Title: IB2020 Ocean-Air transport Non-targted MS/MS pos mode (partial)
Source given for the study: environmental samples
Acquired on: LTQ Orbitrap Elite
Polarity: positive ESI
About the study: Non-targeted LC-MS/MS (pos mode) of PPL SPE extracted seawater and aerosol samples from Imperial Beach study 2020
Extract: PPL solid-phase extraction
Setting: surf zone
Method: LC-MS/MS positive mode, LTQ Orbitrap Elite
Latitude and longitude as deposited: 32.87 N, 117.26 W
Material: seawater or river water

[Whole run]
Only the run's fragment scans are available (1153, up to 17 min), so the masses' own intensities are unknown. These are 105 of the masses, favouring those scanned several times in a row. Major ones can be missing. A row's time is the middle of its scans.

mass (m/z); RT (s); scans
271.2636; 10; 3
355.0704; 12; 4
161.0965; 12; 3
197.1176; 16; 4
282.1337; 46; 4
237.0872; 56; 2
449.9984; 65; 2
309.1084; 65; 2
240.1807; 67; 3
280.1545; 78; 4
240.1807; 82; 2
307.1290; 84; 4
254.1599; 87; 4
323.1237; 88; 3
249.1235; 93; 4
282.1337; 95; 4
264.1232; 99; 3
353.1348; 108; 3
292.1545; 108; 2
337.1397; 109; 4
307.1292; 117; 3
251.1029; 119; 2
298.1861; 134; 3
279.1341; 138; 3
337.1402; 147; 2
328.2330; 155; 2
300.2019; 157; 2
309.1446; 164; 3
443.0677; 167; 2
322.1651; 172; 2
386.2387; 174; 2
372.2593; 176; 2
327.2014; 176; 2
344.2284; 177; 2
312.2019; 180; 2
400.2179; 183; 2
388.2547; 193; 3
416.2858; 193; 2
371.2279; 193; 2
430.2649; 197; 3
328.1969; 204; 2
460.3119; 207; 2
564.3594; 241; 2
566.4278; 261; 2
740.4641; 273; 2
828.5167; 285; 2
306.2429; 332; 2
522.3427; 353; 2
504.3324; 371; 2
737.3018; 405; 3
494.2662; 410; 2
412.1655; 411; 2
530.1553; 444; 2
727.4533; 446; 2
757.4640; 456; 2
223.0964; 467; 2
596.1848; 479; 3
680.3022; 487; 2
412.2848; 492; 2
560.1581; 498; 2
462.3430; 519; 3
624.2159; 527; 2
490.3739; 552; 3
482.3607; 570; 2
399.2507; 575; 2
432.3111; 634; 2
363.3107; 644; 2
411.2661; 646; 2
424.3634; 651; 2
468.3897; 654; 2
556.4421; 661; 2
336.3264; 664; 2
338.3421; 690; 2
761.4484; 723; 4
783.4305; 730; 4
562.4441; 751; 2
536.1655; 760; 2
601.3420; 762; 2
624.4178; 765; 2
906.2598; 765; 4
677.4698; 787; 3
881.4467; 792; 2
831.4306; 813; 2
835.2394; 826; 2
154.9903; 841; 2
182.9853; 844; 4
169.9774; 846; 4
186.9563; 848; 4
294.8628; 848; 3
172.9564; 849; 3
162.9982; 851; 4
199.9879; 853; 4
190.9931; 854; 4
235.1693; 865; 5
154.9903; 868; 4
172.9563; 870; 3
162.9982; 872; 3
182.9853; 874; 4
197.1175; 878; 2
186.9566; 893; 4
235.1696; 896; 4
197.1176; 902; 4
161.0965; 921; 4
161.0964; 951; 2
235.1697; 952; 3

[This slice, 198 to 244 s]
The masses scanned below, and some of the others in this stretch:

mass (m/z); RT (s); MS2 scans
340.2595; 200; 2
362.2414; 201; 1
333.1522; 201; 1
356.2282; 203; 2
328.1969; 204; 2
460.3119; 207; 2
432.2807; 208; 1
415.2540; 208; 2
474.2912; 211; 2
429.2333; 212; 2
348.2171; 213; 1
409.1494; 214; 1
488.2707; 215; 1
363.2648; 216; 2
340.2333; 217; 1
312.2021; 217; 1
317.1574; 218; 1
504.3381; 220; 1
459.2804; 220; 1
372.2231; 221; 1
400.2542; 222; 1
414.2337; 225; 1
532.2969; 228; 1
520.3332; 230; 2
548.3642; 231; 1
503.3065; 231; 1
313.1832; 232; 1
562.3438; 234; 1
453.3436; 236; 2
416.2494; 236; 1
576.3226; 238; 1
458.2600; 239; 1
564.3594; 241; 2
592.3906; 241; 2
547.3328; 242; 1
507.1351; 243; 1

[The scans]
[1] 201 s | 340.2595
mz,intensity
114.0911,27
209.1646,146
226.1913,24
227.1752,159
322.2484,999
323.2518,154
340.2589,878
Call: Likely O=C1CCCCCNC(=O)CCCCCNC(=O)CCCCCN1 (C18H33N3O3, [M+H]+). (p = 0.75). Likely class: Lactams.
Peaks:
  340.2589 = C18H34N3O3+ precursor
  322.2484 = C18H32N3O2+ (H2O lost)
  227.1752 = C12H23N2O2+
  209.1646 = C12H21N2O+
Chance of each structure for C18H33N3O3 [M+H]+:
  0.75 O=C1CCCCCNC(=O)CCCCCNC(=O)CCCCCN1
  0.25 not listed

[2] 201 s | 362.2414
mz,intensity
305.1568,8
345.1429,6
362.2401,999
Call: Appears at about the same time as scan 1, and the two masses fit one molecule, C18H33N3O3, as [M+H]+ there and [M+Na]+ here. That would make the ion C18H33N3NaO3+.

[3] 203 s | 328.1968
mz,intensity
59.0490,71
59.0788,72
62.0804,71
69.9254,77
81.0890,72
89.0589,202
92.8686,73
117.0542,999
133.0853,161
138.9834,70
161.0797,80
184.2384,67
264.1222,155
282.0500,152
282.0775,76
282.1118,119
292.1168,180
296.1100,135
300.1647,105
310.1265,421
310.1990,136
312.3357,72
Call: Losses from the precursor: C2H4 to 300.1647. Low-mass fragments fit 133.0853 C6H13O3+, 117.0542 C5H9O3+, 59.0490 C3H7O+. Commonly read as 133.0853 (polyethylene glycol unit), though other structures fit.

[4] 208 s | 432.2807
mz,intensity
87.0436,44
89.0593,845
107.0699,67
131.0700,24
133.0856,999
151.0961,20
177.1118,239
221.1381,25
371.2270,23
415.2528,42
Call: Likely Nonaethylene glycol, OCCOCCOCCOCCOCCOCCOCCOCCOCCO (C18H38O10, [M+NH4]+). (p = 0.88). Likely class: Organooxygen compounds.
Peaks:
  415.2528 = C18H39O10+ (NH3 lost)
  177.1118 = C8H17O4+
  133.0856 = C6H13O3+
  107.0699 = C4H11O3+
  89.0593 = C4H9O2+
  87.0436 = C4H7O2+
Chance of each structure for C18H38O10 [M+NH4]+:
  0.88 Nonaethylene glycol, OCCOCCOCCOCCOCCOCCOCCOCCOCCO
  0.12 not listed

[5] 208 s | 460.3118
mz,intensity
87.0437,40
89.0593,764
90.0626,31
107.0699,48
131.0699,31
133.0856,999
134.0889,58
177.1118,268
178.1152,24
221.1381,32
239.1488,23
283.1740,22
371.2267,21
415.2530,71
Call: Tentatively PEG-10EO, CCOCCOCCOCCOCCOCCOCCOCCOCCOCCO (C20H42O10, [M+NH4]+). (p = 0.55). Likely class: Organooxygen compounds.
Peaks:
  415.2530 = C18H39O10+ (C2H7N lost)
  177.1118 = C8H17O4+
  133.0856 = C6H13O3+
  107.0699 = C4H11O3+
  89.0593 = C4H9O2+
  87.0437 = C4H7O2+
Chance of each structure for C20H42O10 [M+NH4]+:
  0.55 PEG-10EO, CCOCCOCCOCCOCCOCCOCCOCCOCCOCCO
  0.45 not listed

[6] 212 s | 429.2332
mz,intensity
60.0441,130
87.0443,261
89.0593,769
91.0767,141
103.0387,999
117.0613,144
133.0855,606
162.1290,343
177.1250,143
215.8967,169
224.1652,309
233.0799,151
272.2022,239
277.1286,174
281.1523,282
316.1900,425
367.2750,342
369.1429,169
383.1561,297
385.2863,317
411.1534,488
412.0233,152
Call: Tentative composition C18H37O11+.

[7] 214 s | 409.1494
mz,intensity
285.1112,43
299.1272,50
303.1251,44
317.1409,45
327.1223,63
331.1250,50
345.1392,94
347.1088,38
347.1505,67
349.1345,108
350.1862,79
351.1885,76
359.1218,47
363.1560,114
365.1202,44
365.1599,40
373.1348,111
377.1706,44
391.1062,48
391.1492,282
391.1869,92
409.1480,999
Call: Composition C20H25O9+; not identified further. This scan alone may not settle the call.

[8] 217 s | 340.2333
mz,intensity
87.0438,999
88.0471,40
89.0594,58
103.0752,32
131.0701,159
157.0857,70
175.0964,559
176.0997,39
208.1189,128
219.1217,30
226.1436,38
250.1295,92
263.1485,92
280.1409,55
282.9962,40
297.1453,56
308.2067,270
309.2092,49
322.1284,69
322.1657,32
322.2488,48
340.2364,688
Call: Losses from the precursor: CH4O to 308.2067. Low-mass fragments fit 131.0701 C6H11O3+, 89.0594 C4H9O2+, 87.0438 C4H7O2+. Candidate ion formulas, none certain: C15H34NO7+, score 0.42.

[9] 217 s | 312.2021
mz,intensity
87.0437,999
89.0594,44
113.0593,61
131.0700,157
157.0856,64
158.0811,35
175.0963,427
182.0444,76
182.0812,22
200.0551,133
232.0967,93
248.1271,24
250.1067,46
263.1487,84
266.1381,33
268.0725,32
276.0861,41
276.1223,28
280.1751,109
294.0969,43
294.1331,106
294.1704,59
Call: Likely formula C13H26O7 ([M+NH4]+, ion C13H30NO7+). This scan alone may not settle the call. (p = 0.89).
Peaks:
  280.1751 = C12H26NO6+ (CH4O lost)
  263.1487 = C12H23O6+
  157.0856 = C8H13O3+
  131.0700 = C6H11O3+
  113.0593 = C6H9O2+
  89.0594 = C4H9O2+
  87.0437 = C4H7O2+

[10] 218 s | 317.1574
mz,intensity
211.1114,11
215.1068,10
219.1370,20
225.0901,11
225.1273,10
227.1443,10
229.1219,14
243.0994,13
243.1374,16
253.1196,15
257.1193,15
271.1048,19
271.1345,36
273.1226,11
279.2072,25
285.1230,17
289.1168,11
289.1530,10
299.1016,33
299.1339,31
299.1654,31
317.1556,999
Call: Elutes with scan 9, and together they fit one molecule, C13H26O7, as [M+NH4]+ there and [M+Na]+ here. From this scan alone: Reads as calcium adduct ion (CaC13H29N2O2S+). (p = 0.65)

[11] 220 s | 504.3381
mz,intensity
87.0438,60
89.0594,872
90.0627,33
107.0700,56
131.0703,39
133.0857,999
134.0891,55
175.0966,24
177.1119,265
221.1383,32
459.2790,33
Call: Tentatively CCOCCOCCOCCOCCOCCOCCOCCOCCOCCOCCO (C22H46O11, [M+NH4]+). (p = 0.64). Likely class: Organooxygen compounds.
Peaks:
  177.1119 = C8H17O4+
  133.0857 = C6H13O3+
  107.0700 = C4H11O3+
  89.0594 = C4H9O2+
  87.0438 = C4H7O2+
Chance of each structure for C22H46O11 [M+NH4]+:
  0.64 CCOCCOCCOCCOCCOCCOCCOCCOCCOCCOCCO
  0.03 OCCOCCOCCOCCOCCCCOCCOCCOCCOCCOCCO
  0.33 not listed

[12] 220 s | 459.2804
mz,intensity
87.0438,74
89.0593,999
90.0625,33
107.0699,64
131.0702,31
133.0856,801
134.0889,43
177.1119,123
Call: Likely decaethylene glycol, OCCOCCOCCOCCOCCOCCOCCOCCOCCOCCO (C20H42O11, [M+H]+). (p = 0.70). Likely class: Organooxygen compounds.
Peaks:
  177.1119 = C8H17O4+
  133.0856 = C6H13O3+
  107.0699 = C4H11O3+
  89.0593 = C4H9O2+
  87.0438 = C4H7O2+
Chance of each structure for C20H42O11 [M+H]+:
  0.70 decaethylene glycol, OCCOCCOCCOCCOCCOCCOCCOCCOCCOCCO
  0.30 not listed

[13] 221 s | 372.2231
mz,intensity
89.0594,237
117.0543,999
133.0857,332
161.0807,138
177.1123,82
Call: Candidate ion formulas, none certain: C15H34NO9+, score 0.84. Under C15H34NO9+: assigned product ions: 177.1123 C8H17O4+, 161.0807 C7H13O4+, 133.0857 C6H13O3+, 117.0543 C5H9O3+, 89.0594 C4H9O2+.

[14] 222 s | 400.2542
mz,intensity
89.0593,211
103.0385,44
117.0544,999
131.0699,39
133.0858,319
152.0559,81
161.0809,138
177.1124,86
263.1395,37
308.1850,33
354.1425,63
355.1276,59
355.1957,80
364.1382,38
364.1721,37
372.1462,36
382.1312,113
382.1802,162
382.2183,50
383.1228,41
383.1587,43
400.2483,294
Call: Likely formula C17H34O9 ([M+NH4]+, ion C17H38NO9+). (p = 0.83). Likely class: Carboxylic acids and derivatives.
Peaks:
  400.2483 = C17H38NO9+ precursor
  355.1957 = C15H31O9+ (C2H7N lost)
  177.1124 = C8H17O4+
  161.0809 = C7H13O4+
  133.0858 = C6H13O3+
  117.0544 = C5H9O3+
  103.0385 = C4H7O3+
  89.0593 = C4H9O2+
Chance of each structure for C17H34O9 [M+NH4]+:
  0.50 CCOCCOCCOCCOCCOCCOCCOCC(=O)OC
  0.14 CCOC(=O)CCOCCOCCOCCOCCOCCOCCO
  0.36 not listed

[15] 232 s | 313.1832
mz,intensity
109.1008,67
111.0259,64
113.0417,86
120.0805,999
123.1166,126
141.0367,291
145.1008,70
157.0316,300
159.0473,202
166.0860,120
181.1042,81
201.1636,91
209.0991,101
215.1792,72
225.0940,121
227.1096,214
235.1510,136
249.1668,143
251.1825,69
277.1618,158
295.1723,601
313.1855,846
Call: Losses from the precursor: H2O to 295.1723, 2 H2O to 277.1618, CH2O2 + H2O to 249.1668. Low-mass fragments fit 123.1166 C9H15+, 109.1008 C8H13+.

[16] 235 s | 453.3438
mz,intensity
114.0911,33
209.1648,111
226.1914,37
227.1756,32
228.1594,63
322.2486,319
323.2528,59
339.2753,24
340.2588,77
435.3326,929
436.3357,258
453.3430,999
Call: Tentatively O=C1CCCCCNC(=O)CCCCCNC(=O)CCCCCNC(=O)CCCCCN1 (C24H44N4O4, [M+H]+). (p = 0.65). Likely class: Lactams.
Peaks:
  453.3430 = C24H45N4O4+ precursor
  435.3326 = C24H43N4O3+ (H2O lost)
  340.2588 = C18H34N3O3+
  322.2486 = C18H32N3O2+
  228.1594 = C12H22NO3+
  209.1648 = C12H21N2O+
Chance of each structure for C24H44N4O4 [M+H]+:
  0.65 O=C1CCCCCNC(=O)CCCCCNC(=O)CCCCCNC(=O)CCCCCN1
  0.35 not listed

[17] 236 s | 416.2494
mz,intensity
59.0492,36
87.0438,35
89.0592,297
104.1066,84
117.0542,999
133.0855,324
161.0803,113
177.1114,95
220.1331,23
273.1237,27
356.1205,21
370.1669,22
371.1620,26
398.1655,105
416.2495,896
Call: Tentatively COC(=O)COCCOCCOCCOCCOCCOCCOCCO (C17H34O10, [M+NH4]+). (p = 0.69). Likely class: Carboxylic acids and derivatives.
Peaks:
  416.2495 = C17H38NO10+ precursor
  177.1114 = C8H17O4+
  161.0803 = C7H13O4+
  133.0855 = C6H13O3+
  117.0542 = C5H9O3+
  89.0592 = C4H9O2+
Chance of each structure for C17H34O10 [M+NH4]+:
  0.69 COC(=O)COCCOCCOCCOCCOCCOCCOCCO
  0.04 O=C(O)CCOCCOCCOCCOCCOCCOCCOCCO
  0.27 not listed

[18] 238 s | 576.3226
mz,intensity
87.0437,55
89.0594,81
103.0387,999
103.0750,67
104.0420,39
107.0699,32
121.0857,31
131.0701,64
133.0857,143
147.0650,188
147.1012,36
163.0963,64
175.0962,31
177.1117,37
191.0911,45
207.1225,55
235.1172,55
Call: Tentatively COC(=O)CCOCCOCCOCCOCCOCCOCCOCCOCCOCCOCC(=O)O or a related isomer (C24H46O14, [M+NH4]+). (p = 0.50). Likely class: Carboxylic acids and derivatives.
Peaks:
  235.1172 = C10H19O6+
  207.1225 = C9H19O5+
  191.0911 = C8H15O5+
  163.0963 = C7H15O4+
  147.0650 = C6H11O4+
  133.0857 = C6H13O3+
  131.0701 = C6H11O3+
  103.0750 = C5H11O2+
  103.0387 = C4H7O3+
  89.0594 = C4H9O2+
  87.0437 = C4H7O2+
Chance of each structure for C24H46O14 [M+NH4]+:
  0.27 COC(=O)CCOCCOCCOCCOCCOCCOCCOCCOCCOCCOCC(=O)O
  0.14 O=CCOCCOCCOCCOCCOCCOCCOCCOCCOCCOCCOCC(=O)O
  0.14 CC(=O)OCCOCCOCCOCCOCCOCCOCCOCCOCCOCCOCC(=O)O
  0.04 COC(=O)COCCOCCOCCOCCOCCOCCOCCOCCOCCOCC(=O)OC
  0.41 not listed

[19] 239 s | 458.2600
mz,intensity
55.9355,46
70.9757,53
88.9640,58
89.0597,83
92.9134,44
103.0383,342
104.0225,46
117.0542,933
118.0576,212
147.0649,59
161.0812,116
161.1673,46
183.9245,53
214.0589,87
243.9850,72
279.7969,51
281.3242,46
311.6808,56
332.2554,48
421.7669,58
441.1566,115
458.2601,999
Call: Tentative composition C19H40NO11+. This scan alone may not settle the call. (p = 0.69).
Peaks:
  458.2601 = C19H40NO11+ precursor
  161.0812 = C7H13O4+
  147.0649 = C6H11O4+
  117.0542 = C5H9O3+
  103.0383 = C4H7O3+
  89.0597 = C4H9O2+
Chance of each structure:
  0.08 NOCCOCCOCCOCCOCCOCCOCCOCCOCCC(=O)O as [M+H]+
  0.03 COC(=O)COCCOCCOCCOCCOCCOCCOCCOC(C)=O as [M+NH4]+
  0.89 not listed

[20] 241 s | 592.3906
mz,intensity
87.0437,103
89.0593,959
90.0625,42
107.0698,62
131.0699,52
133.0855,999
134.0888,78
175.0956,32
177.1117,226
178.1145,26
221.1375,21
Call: Likely formula C26H54O13 ([M+NH4]+, ion C26H58NO13+). (p = 0.77). Likely class: Organooxygen compounds.
Peaks:
  177.1117 = C8H17O4+
  133.0855 = C6H13O3+
  131.0699 = C6H11O3+
  107.0698 = C4H11O3+
  89.0593 = C4H9O2+
  87.0437 = C4H7O2+
Chance of each structure for C26H54O13 [M+NH4]+:
  0.43 CCOCCOCCOCCOCCOCCOCCOCCOCCOCCOCCOCCOCCO
  0.05 OCCOCCOCCOCCOCCOCCCCOCCOCCOCCOCCOCCOCCO
  0.52 not listed

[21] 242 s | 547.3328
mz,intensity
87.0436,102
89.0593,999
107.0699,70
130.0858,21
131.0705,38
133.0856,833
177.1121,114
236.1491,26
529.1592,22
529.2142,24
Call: Likely dodecaethylene glycol, OCCOCCOCCOCCOCCOCCOCCOCCOCCOCCOCCOCCO (C24H50O13, [M+H]+). (p = 0.84). Likely class: Organooxygen compounds.
Peaks:
  177.1121 = C8H17O4+
  133.0856 = C6H13O3+
  107.0699 = C4H11O3+
  89.0593 = C4H9O2+
  87.0436 = C4H7O2+
Chance of each structure for C24H50O13 [M+H]+:
  0.84 dodecaethylene glycol, OCCOCCOCCOCCOCCOCCOCCOCCOCCOCCOCCOCCO
  0.16 not listed

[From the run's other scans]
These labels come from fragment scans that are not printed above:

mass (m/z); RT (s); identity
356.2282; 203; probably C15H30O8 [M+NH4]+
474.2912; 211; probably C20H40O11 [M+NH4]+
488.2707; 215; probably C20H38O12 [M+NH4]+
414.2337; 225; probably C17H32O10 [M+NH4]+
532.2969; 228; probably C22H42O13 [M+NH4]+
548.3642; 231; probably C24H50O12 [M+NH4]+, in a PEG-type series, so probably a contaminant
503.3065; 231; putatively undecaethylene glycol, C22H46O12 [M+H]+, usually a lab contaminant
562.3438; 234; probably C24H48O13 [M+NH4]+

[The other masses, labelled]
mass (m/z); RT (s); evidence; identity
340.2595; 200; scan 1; likely O=C1CCCCCNC(=O)CCCCCNC(=O)CCCCCN1, C18H33N3O3 [M+H]+, usually a lab contaminant
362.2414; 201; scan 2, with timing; probably [M+Na]+ of the molecule that gives 340.2595 (likely O=C1CCCCCNC(=O)CCCCCNC(=O)CCCCCN1), usually a lab contaminant
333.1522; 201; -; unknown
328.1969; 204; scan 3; unknown
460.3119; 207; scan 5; tentatively PEG-10EO, C20H42O10 [M+NH4]+, usually a lab contaminant
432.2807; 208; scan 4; likely Nonaethylene glycol, C18H38O10 [M+NH4]+, usually a lab contaminant
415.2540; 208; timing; probably [M+H]+ of the molecule that gives 432.2807 (likely Nonaethylene glycol), usually a lab contaminant
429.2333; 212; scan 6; tentatively C18H37O11+
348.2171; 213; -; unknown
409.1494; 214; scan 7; probably C20H25O9+
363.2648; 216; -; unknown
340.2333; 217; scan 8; unknown
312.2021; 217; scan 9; probably C13H26O7 [M+NH4]+
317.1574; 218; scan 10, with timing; probably [M+Na]+ of the molecule that gives 312.2021 (C13H26O7)
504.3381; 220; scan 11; tentatively CCOCCOCCOCCOCCOCCOCCOCCOCCOCCOCCO, C22H46O11 [M+NH4]+, usually a lab contaminant
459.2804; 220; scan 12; likely decaethylene glycol, C20H42O11 [M+H]+, usually a lab contaminant
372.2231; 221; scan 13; unknown
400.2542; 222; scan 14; probably C17H34O9 [M+NH4]+
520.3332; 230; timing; probably [M+NH4]+ of the molecule that gives 503.3065 (putatively undecaethylene glycol), usually a lab contaminant
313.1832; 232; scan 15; unknown
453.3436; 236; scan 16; tentatively O=C1CCCCCNC(=O)CCCCCNC(=O)CCCCCNC(=O)CCCCCN1, C24H44N4O4 [M+H]+, usually a lab contaminant
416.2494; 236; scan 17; tentatively COC(=O)COCCOCCOCCOCCOCCOCCOCCO, C17H34O10 [M+NH4]+, usually a lab contaminant
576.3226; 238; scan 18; tentatively COC(=O)CCOCCOCCOCCOCCOCCOCCOCCOCCOCCOCC(=O)O or an isomer, C24H46O14 [M+NH4]+, usually a lab contaminant
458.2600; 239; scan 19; tentatively C19H40NO11+
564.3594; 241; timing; probably [M+NH4]+ of the molecule that gives 547.3328 (likely dodecaethylene glycol), usually a lab contaminant
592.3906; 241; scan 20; probably C26H54O13 [M+NH4]+, in a PEG-type series, so probably a contaminant
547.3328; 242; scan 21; likely dodecaethylene glycol, C24H50O13 [M+H]+, usually a lab contaminant
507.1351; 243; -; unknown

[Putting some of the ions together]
- At 200 s, 2 masses probably come from one molecule, likely O=C1CCCCCNC(=O)CCCCCNC(=O)CCCCCN1 (C18H33N3O3), usually a lab contaminant: 340.2595 [M+H]+ and 362.2414 [M+Na]+.
- At 208 s, 2 masses probably come from one molecule, likely Nonaethylene glycol (C18H38O10), usually a lab contaminant: 432.2807 [M+NH4]+ and 415.2540 [M+H]+.
- At 217 s, 2 masses probably come from one molecule, C13H26O7: 312.2021 [M+NH4]+ and 317.1574 [M+Na]+.
- At 231 s, 2 masses probably come from one molecule, putatively undecaethylene glycol (C22H46O12), usually a lab contaminant: 503.3065 [M+H]+ and 520.3332 [M+NH4]+.
- At 242 s, 2 masses probably come from one molecule, likely dodecaethylene glycol (C24H50O13), usually a lab contaminant: 547.3328 [M+H]+ and 564.3594 [M+NH4]+.